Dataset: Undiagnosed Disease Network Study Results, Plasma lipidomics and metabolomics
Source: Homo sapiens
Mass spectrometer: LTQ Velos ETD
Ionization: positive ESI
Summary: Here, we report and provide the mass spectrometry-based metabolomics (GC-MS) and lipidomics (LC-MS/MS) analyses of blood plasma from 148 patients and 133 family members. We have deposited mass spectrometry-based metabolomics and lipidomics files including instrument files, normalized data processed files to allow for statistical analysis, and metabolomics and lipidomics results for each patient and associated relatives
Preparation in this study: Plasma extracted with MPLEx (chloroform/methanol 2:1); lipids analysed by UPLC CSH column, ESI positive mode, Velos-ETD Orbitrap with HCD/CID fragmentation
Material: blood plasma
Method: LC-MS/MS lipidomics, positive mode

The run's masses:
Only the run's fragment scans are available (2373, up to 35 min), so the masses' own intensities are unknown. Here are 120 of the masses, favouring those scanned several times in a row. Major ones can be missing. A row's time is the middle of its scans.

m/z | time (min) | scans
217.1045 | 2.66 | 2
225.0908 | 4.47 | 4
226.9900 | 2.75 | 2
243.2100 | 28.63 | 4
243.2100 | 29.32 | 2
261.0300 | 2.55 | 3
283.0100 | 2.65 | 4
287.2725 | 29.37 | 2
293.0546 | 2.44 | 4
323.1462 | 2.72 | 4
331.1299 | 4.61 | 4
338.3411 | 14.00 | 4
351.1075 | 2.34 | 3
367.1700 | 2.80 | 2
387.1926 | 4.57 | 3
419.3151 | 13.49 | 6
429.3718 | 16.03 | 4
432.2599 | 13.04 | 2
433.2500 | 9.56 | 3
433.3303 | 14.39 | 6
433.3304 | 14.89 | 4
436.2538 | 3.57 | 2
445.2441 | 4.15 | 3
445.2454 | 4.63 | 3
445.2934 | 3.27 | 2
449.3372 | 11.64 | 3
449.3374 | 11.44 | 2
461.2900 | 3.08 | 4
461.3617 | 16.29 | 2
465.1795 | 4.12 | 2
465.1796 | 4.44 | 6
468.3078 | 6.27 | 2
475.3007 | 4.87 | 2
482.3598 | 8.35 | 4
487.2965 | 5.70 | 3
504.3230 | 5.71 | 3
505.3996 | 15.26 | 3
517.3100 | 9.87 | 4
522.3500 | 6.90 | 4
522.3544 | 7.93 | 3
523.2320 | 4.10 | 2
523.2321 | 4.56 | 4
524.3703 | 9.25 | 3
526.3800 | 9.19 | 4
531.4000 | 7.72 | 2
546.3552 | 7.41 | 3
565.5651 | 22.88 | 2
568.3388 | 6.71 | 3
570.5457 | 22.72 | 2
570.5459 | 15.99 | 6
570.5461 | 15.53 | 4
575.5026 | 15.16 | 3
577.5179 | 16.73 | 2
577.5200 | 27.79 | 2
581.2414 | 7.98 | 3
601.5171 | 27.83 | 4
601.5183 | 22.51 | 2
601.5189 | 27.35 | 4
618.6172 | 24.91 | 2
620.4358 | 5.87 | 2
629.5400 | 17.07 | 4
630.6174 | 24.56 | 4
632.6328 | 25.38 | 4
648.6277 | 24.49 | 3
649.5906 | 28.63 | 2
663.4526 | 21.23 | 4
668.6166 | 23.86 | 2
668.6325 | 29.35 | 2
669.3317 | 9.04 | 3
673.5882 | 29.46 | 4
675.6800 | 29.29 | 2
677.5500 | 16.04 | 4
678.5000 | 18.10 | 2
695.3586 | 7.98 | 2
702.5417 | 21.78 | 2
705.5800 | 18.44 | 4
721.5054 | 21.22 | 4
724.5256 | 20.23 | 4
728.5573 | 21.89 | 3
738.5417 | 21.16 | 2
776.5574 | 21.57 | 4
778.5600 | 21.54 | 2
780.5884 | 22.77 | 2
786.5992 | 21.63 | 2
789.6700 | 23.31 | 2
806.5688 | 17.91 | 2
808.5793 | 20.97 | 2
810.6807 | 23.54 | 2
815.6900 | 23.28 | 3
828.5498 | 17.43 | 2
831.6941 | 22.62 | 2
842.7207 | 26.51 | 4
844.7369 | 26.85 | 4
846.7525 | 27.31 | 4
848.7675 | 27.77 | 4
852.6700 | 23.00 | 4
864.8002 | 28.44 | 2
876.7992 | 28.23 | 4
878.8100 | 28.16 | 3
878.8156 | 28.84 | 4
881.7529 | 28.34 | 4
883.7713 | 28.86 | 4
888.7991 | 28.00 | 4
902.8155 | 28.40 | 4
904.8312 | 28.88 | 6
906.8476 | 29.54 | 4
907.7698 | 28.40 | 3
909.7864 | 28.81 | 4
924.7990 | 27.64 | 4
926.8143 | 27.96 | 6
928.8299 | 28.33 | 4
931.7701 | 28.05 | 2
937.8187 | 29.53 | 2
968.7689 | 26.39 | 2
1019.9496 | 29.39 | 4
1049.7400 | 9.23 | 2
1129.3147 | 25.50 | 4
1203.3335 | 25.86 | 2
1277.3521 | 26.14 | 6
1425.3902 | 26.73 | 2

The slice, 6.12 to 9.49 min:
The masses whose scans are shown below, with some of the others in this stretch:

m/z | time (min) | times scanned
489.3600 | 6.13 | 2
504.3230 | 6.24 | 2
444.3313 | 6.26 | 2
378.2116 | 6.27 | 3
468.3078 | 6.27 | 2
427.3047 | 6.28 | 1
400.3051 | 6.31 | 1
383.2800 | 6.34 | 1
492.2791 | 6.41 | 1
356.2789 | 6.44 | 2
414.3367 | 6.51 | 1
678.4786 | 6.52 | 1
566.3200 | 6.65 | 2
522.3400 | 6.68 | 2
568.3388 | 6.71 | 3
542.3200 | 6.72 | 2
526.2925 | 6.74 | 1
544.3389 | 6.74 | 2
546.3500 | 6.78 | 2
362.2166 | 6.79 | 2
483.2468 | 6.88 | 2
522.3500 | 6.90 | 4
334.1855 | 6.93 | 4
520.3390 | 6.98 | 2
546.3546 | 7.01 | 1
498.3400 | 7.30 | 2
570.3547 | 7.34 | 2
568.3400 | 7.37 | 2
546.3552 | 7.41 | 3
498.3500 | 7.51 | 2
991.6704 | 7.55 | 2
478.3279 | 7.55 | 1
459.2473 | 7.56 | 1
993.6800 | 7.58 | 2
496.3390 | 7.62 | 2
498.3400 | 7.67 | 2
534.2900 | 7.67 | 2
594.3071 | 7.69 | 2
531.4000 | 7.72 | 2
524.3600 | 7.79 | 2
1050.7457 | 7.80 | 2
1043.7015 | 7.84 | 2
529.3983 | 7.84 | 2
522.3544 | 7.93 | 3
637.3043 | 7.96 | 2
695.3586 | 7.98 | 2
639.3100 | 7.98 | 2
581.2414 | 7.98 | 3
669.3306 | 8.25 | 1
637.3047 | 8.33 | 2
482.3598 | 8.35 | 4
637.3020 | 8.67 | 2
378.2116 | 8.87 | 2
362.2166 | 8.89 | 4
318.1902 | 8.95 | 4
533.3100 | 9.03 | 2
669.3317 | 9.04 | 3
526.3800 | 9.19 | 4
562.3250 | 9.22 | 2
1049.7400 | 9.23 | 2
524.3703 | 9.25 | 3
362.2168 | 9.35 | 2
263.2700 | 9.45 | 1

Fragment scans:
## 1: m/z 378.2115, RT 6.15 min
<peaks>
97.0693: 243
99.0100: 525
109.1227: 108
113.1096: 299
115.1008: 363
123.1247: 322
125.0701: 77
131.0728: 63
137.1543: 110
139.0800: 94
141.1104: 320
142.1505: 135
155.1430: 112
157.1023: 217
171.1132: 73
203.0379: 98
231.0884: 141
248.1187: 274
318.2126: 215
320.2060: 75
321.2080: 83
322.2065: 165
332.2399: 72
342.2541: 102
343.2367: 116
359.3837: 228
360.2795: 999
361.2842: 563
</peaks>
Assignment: By mass alone: 171.1132 C8H15N2O2+, 155.1430 C10H19O+.

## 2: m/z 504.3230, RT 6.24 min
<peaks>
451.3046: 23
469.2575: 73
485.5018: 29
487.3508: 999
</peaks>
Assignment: Ion formula probably C29H47NO4P+. A better scan would help confirm this. Some main peaks are unassigned, so the spectrum may be mixed.

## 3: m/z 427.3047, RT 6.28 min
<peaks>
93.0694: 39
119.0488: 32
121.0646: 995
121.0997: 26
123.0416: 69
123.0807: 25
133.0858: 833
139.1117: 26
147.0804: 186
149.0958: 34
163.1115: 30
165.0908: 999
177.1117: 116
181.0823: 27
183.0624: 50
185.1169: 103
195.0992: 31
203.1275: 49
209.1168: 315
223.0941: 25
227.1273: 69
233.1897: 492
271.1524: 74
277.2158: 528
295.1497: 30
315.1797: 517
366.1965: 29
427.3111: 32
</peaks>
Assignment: Tentatively CC(C)(C)CC(C)(C)c1ccc(OCCOCCOCCOCCOCCO)cc1 (C24H42O6, [M+H]+). Confidence 0.68. Class: Benzene and substituted derivatives.
Peak assignments: 315.1797 C16H27O6+ loss of C8H16; 277.2158 C18H29O2+ loss of C6H14O4; 233.1897 C16H25O+ loss of C8H18O5; 227.1273 C12H19O4+; 209.1168 C12H17O3+; 203.1275 C10H19O4+; 185.1169 C10H17O3+; 165.0908 C10H13O2+; 147.0804 C10H11O+; 121.0646 C8H9O+
Chance of each structure for C24H42O6 [M+H]+: CC(C)(C)CC(C)(C)c1ccc(OCCOCCOCCOCCOCCO)cc1: 68%; CCCCCC(C)(C)c1ccc(OCCOCCOCCOCCOCCO)cc1: 4%; not listed: 28%

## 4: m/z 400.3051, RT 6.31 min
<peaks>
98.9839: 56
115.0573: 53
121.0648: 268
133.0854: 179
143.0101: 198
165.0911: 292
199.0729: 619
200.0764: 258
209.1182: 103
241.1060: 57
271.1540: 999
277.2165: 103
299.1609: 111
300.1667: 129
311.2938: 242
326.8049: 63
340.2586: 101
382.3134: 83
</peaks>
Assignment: Likely Triton X-45(n=4), CC(C)(C)CC(C)(C)c1ccc(OCCOCCOCCOCCO)cc1 (C22H38O5, [M+NH4]+). Confidence 0.71. Class: Benzene and substituted derivatives.
Peak assignments: 311.2938 C20H39O2+ loss of C2H3NO3; 271.1540 C14H23O5+ loss of C8H19N; 165.0911 C10H13O2+; 121.0648 C8H9O+
Chance of each structure for C22H38O5 [M+NH4]+: Triton X-45(n=4), CC(C)(C)CC(C)(C)c1ccc(OCCOCCOCCOCCO)cc1: 71%; not listed: 29%

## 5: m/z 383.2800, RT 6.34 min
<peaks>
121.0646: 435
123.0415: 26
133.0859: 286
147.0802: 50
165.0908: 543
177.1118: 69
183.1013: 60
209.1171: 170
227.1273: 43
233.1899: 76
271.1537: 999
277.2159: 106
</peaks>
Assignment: Comes out with scan 4, and together they fit one molecule, C22H38O5, as [M+NH4]+ there and [M+H]+ here. Likely Triton X-45(n=4), CC(C)(C)CC(C)(C)c1ccc(OCCOCCOCCOCCO)cc1 (C22H38O5, [M+H]+). Confidence 0.74. Class: Benzene and substituted derivatives.
Peak assignments: 277.2159 C18H29O2+ loss of C4H10O3; 271.1537 C14H23O5+ loss of C8H16; 233.1899 C16H25O+ loss of C6H14O4; 227.1273 C12H19O4+ loss of C10H20O; 209.1171 C12H17O3+ loss of C10H22O2; 183.1013 C10H15O3+; 165.0908 C10H13O2+; 147.0802 C10H11O+; 121.0646 C8H9O+
Chance of each structure for C22H38O5 [M+H]+: Triton X-45(n=4), CC(C)(C)CC(C)(C)c1ccc(OCCOCCOCCOCCO)cc1: 74%; not listed: 26%

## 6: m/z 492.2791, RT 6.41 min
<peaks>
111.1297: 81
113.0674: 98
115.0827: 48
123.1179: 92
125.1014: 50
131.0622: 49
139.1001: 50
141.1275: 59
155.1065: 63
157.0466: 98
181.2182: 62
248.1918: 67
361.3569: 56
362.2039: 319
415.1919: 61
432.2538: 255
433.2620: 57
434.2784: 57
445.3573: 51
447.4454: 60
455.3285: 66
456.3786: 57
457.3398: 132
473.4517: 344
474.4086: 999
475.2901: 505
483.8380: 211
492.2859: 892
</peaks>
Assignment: Composition C23H42NO10+; not identified further. A better scan would help confirm this.

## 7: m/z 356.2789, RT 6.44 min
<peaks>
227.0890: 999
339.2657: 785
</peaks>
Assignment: Ion formula probably C20H38NO4+. Some main peaks are unassigned, so the spectrum may be mixed.

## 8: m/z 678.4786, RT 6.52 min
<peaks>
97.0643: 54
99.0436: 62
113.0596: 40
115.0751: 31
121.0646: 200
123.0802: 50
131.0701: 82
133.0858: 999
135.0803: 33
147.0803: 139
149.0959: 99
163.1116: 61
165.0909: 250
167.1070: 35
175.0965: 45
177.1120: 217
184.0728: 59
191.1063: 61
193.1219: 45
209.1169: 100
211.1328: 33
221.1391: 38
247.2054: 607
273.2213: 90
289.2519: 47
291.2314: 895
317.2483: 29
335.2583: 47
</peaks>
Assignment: [M+NH4]+ of C35H64O11; a weak lead is CCCCCCCCCc1ccc(OCCOCCOCCOCCOCCOCCOCCOCCOCCOCCO)cc1 or something close to it. Confidence 0.53. Class: Phenol ethers.
Peak assignments: 335.2583 C21H35O3+; 291.2314 C19H31O2+; 289.2519 C20H33O+; 273.2213 C19H29O+; 247.2054 C17H27O+; 209.1169 C12H17O3+; 193.1219 C12H17O2+; 191.1063 C12H15O2+; 177.1120 C8H17O4+; 175.0965 C8H15O4+; 165.0909 C10H13O2+; 163.1116 C11H15O+; 149.0959 C10H13O+; 147.0803 C10H11O+; 133.0858 C6H13O3+; 131.0701 C6H11O3+; 123.0802 C8H11O+; 121.0646 C8H9O+; 99.0436 C5H7O2+; 97.0643 C6H9O+
Chance of each structure for C35H64O11 [M+NH4]+: CCCCCCCCCc1ccc(OCCOCCOCCOCCOCCOCCOCCOCCOCCOCCO)cc1: 34%; CC(C)CC(C)CC(C)c1ccc(OCCOCCOCCOCCOCCOCCOCCOCCOCCOCCO)cc1: 6%; CCC(C)CCC(CC)c1ccc(OCCOCCOCCOCCOCCOCCOCCOCCOCCOCCO)cc1: 6%; CCCCCCC(C)(C)c1ccc(OCCOCCOCCOCCOCCOCCOCCOCCOCCOCCO)cc1: 4%; CC(C)CCCCCCc1ccc(OCCOCCOCCOCCOCCOCCOCCOCCOCCOCCO)cc1: 3%; not listed: 47%

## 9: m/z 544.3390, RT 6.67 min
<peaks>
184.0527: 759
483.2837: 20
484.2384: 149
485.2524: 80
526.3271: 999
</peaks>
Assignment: Ion formula probably C28H51NO7P+. A better scan would help confirm this. Confidence 0.70.
Peak assignments: 526.3271 C28H49NO6P+ loss of H2O

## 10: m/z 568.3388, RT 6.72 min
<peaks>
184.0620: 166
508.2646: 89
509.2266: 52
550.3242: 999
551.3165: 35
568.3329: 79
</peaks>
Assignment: Composition C30H51NO7P+; not identified further. A better scan would help confirm this.

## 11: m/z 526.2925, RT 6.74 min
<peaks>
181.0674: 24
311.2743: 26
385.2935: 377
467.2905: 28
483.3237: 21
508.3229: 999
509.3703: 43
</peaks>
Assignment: Composition C27H45NO7P+; not identified further. A better scan would help confirm this.

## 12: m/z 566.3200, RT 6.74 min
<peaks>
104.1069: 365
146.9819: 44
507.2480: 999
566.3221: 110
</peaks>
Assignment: Probably LPC 20:4, C28H50NO7P, as [M+Na]+. Confidence 0.89.
Peak assignments: 566.3221 precursor; 507.2480 C25H41NaO7P+ loss of C3H9N; 146.9819 C2H5NaO4P+; 104.1069 C5H14NO+

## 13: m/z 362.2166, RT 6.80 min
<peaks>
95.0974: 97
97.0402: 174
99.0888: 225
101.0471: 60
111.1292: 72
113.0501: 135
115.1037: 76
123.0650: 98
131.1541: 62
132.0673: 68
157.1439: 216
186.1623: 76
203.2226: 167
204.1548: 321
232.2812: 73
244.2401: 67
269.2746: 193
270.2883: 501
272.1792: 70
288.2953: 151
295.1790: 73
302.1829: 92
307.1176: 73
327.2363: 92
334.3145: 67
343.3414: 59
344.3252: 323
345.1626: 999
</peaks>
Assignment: Ion formula probably C17H32NO7+. A better scan would help confirm this. Some main peaks are unassigned, so the spectrum may be mixed.

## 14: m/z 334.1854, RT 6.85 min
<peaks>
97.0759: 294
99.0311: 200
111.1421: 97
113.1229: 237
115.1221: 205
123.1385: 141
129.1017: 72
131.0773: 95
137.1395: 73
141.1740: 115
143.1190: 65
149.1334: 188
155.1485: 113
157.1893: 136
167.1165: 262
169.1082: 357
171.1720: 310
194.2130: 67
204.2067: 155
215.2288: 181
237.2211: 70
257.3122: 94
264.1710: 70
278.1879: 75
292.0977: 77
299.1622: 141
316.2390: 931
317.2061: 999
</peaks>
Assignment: By mass alone: 169.1082 C7H13N4O+, 129.1017 C6H13N2O+, 97.0759 C5H9N2+.

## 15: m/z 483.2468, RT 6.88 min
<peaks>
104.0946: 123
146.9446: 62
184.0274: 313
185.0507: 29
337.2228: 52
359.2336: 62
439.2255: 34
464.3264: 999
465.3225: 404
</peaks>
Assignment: Ion formula probably C23H41NaO7P+. Another ion of the same compound would help confirm this.

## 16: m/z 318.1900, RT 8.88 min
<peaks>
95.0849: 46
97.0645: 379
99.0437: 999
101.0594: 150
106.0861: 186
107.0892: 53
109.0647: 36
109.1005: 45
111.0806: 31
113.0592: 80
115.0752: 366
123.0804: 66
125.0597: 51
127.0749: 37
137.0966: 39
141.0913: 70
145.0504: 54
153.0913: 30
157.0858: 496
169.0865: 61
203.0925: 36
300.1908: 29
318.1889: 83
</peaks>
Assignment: C15H28NO6+; most likely C15H24O6 as [M+NH4]+. No structure assigned. Confidence 0.87.
Peak assignments: 318.1889 precursor; 169.0865 C9H13O3+ loss of C6H15NO3; 157.0858 C8H13O3+ loss of C7H15NO3; 145.0504 C6H9O4+ loss of C9H19NO2; 141.0913 C8H13O2+ loss of C7H15NO4; 125.0597 C7H9O2+ loss of C8H19NO4; 123.0804 C8H11O+ loss of C7H17NO5; 115.0752 C6H11O2+; 113.0592 C6H9O2+; 109.1005 C8H13+; 101.0594 C5H9O2+; 99.0437 C5H7O2+; 97.0645 C6H9O+; 95.0849 C7H11+
Chance of each structure for C15H24O6 [M+NH4]+: CC=COC1C(C2COC(C)(C)O2)OC2OC(C)(C)OC21: 11%; not listed: 89%

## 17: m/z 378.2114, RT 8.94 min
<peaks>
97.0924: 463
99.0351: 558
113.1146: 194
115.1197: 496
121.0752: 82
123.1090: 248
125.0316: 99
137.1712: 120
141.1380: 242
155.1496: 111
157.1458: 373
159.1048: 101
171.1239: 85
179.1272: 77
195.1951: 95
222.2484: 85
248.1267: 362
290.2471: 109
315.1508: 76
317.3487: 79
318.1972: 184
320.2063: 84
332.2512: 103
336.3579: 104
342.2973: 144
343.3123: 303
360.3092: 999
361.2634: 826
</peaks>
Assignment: By mass alone: 171.1239 C7H15N4O+, 141.1380 C8H17N2+.

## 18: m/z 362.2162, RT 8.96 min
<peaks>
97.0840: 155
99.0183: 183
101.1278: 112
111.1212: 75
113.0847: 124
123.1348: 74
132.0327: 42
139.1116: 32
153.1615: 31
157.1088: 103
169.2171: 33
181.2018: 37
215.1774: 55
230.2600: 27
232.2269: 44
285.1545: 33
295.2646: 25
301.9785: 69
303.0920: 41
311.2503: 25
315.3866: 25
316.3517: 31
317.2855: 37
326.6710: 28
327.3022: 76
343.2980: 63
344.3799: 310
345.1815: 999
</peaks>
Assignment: Composition C17H32NO7+; not identified further. A better scan would help confirm this.

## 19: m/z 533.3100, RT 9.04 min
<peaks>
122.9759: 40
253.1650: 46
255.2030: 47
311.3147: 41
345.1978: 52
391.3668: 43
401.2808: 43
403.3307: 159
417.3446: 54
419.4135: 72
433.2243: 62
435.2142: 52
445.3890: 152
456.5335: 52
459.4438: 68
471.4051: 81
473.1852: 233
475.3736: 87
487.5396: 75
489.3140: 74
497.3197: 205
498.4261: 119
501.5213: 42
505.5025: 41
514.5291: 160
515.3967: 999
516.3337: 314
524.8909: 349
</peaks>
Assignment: Ion formula probably C30H45O8+. A better scan would help confirm this. Some main peaks are unassigned, so the spectrum may be mixed.

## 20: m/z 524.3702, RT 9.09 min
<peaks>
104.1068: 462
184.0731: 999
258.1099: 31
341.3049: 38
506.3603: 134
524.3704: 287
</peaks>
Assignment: Fragments are those of a lysophosphatidylcholine. Mass fits LPC 18:0, C26H54NO7P, as [M+H]+.
Peak assignments: 524.3704 precursor; 506.3603 C26H53NO6P+ loss of H2O; 184.0731 C5H15NO4P+; 104.1068 C5H14NO+

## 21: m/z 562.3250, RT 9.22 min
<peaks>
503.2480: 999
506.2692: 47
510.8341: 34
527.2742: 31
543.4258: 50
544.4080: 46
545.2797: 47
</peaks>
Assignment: Comes out with scan 20, and the two masses fit one molecule, C26H54NO7P, as [M+H]+ there and [M+K]+ here. So this ion is probably C26H54KNO7P+.

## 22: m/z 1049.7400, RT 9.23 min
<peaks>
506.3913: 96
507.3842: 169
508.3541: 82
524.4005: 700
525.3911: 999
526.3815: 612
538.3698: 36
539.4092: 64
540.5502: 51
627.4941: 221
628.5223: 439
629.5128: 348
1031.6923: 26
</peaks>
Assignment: Ion formula probably C52H109N2O14P2+. What was isolated is the M+2 isotope of that ion.

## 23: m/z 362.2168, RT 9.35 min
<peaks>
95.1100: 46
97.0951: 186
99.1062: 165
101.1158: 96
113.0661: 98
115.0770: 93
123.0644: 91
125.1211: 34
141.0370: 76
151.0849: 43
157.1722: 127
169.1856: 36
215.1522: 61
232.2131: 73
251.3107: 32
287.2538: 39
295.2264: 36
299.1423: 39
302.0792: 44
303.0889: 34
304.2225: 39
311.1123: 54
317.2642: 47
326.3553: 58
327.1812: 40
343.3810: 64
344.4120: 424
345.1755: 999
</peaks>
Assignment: Composition C17H32NO7+; not identified further. A better scan would help confirm this.

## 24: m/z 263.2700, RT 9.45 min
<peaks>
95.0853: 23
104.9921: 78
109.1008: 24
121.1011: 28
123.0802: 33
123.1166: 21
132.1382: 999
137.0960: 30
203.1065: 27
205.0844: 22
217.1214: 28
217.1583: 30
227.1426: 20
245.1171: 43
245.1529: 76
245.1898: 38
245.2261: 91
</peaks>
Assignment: Ion formula probably C14H35N2O2+. Confidence 0.74.
Peak assignments: 132.1382 C7H18NO+ loss of C7H17NO

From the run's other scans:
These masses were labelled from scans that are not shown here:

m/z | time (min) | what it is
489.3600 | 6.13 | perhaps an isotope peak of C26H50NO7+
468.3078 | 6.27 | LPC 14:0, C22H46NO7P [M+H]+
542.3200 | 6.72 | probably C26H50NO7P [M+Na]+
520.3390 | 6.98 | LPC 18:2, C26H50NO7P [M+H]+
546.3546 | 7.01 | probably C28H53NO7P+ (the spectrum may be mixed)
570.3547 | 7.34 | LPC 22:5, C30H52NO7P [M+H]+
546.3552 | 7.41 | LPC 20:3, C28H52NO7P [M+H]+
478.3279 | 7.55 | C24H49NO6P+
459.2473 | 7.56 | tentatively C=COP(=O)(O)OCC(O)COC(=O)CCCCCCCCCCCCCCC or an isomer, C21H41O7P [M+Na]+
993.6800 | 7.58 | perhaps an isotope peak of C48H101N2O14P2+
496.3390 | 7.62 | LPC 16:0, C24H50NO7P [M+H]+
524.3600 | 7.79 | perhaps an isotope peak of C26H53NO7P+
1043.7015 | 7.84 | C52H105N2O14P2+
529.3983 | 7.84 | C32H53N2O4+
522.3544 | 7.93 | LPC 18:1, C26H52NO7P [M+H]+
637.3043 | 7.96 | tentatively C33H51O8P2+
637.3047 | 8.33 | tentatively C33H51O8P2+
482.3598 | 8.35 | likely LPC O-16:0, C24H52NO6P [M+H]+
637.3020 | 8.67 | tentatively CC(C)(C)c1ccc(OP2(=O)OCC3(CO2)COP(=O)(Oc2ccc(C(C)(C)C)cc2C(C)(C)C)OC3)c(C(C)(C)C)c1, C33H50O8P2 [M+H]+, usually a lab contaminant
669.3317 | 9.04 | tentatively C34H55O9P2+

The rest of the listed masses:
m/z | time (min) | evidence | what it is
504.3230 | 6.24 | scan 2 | tentatively C29H47NO4P+ (the spectrum may be mixed)
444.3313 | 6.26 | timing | probably [M+NH4]+ of the molecule that gives 427.3047 (tentatively CC(C)(C)CC(C)(C)c1ccc(OCCOCCOCCOCCOCCO)cc1), usually a lab contaminant
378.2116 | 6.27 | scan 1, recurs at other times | unlabelled (perhaps background, or a peak's tail)
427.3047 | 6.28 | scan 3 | tentatively CC(C)(C)CC(C)(C)c1ccc(OCCOCCOCCOCCOCCO)cc1, C24H42O6 [M+H]+, usually a lab contaminant
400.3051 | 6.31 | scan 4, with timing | probably [M+NH4]+ of the molecule that gives 383.2800 (likely Triton X-45(n=4)), usually a lab contaminant
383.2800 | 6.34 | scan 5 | likely Triton X-45(n=4), C22H38O5 [M+H]+, usually a lab contaminant
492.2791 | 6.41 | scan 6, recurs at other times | probably C23H42NO10+ (perhaps background, or a peak's tail)
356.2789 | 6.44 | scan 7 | tentatively C20H38NO4+ (the spectrum may be mixed)
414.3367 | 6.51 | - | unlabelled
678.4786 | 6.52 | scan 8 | tentatively CCCCCCCCCc1ccc(OCCOCCOCCOCCOCCOCCOCCOCCOCCOCCO)cc1 or an isomer, C35H64O11 [M+NH4]+, usually a lab contaminant
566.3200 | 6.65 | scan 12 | likely LPC 20:4, C28H50NO7P [M+Na]+
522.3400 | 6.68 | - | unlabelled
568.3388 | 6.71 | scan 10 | probably C30H51NO7P+
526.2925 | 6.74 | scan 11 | probably C27H45NO7P+
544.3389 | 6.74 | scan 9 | tentatively C28H51NO7P+
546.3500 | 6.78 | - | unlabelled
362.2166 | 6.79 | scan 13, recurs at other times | tentatively C17H32NO7+ (the spectrum may be mixed) (perhaps background, or a peak's tail)
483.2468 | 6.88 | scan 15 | tentatively C23H41NaO7P+
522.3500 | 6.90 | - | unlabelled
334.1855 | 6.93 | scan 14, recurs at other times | unlabelled (perhaps background, or a peak's tail)
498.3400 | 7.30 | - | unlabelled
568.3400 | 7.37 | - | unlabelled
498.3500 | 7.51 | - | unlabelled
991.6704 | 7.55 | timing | probably [2M+H]+ of the molecule that gives 496.3390 (LPC 16:0)
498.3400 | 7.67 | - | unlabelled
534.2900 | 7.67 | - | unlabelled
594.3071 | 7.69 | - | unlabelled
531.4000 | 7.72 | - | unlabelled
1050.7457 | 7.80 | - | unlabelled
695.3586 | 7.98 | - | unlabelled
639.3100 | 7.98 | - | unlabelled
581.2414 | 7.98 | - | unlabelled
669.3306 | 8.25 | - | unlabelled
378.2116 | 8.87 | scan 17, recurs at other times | unlabelled (perhaps background, or a peak's tail)
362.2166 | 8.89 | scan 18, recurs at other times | probably C17H32NO7+ (perhaps background, or a peak's tail)
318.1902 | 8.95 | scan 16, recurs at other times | probably C15H24O6 [M+NH4]+ (perhaps background, or a peak's tail)
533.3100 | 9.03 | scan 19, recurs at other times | tentatively C30H45O8+ (the spectrum may be mixed) (perhaps background, or a peak's tail)
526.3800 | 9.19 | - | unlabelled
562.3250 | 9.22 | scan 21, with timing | probably [M+K]+ of the molecule that gives 524.3703 (LPC 18:0)
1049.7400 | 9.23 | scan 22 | perhaps an isotope peak of C52H109N2O14P2+
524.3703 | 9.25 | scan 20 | LPC 18:0, C26H54NO7P [M+H]+
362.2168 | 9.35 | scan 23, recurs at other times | probably C17H32NO7+ (perhaps background, or a peak's tail)
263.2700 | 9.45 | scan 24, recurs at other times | tentatively C14H35N2O2+ (perhaps background, or a peak's tail)

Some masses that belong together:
- At 6.28 min, 2 masses probably come from one molecule, tentatively CC(C)(C)CC(C)(C)c1ccc(OCCOCCOCCOCCOCCO)cc1 (C24H42O6), usually a lab contaminant: 427.3047 [M+H]+ and 444.3313 [M+NH4]+.
- At 6.34 min, 2 masses probably come from one molecule, likely Triton X-45(n=4) (C22H38O5), usually a lab contaminant: 383.2800 [M+H]+ and 400.3051 [M+NH4]+.
- At 7.62 min, 2 masses probably come from one molecule, LPC 16:0 (C24H50NO7P): 496.3390 [M+H]+ and 991.6704 [2M+H]+.
- At 9.25 min, 2 masses probably come from one molecule, LPC 18:0 (C26H54NO7P): 524.3703 [M+H]+ and 562.3250 [M+K]+.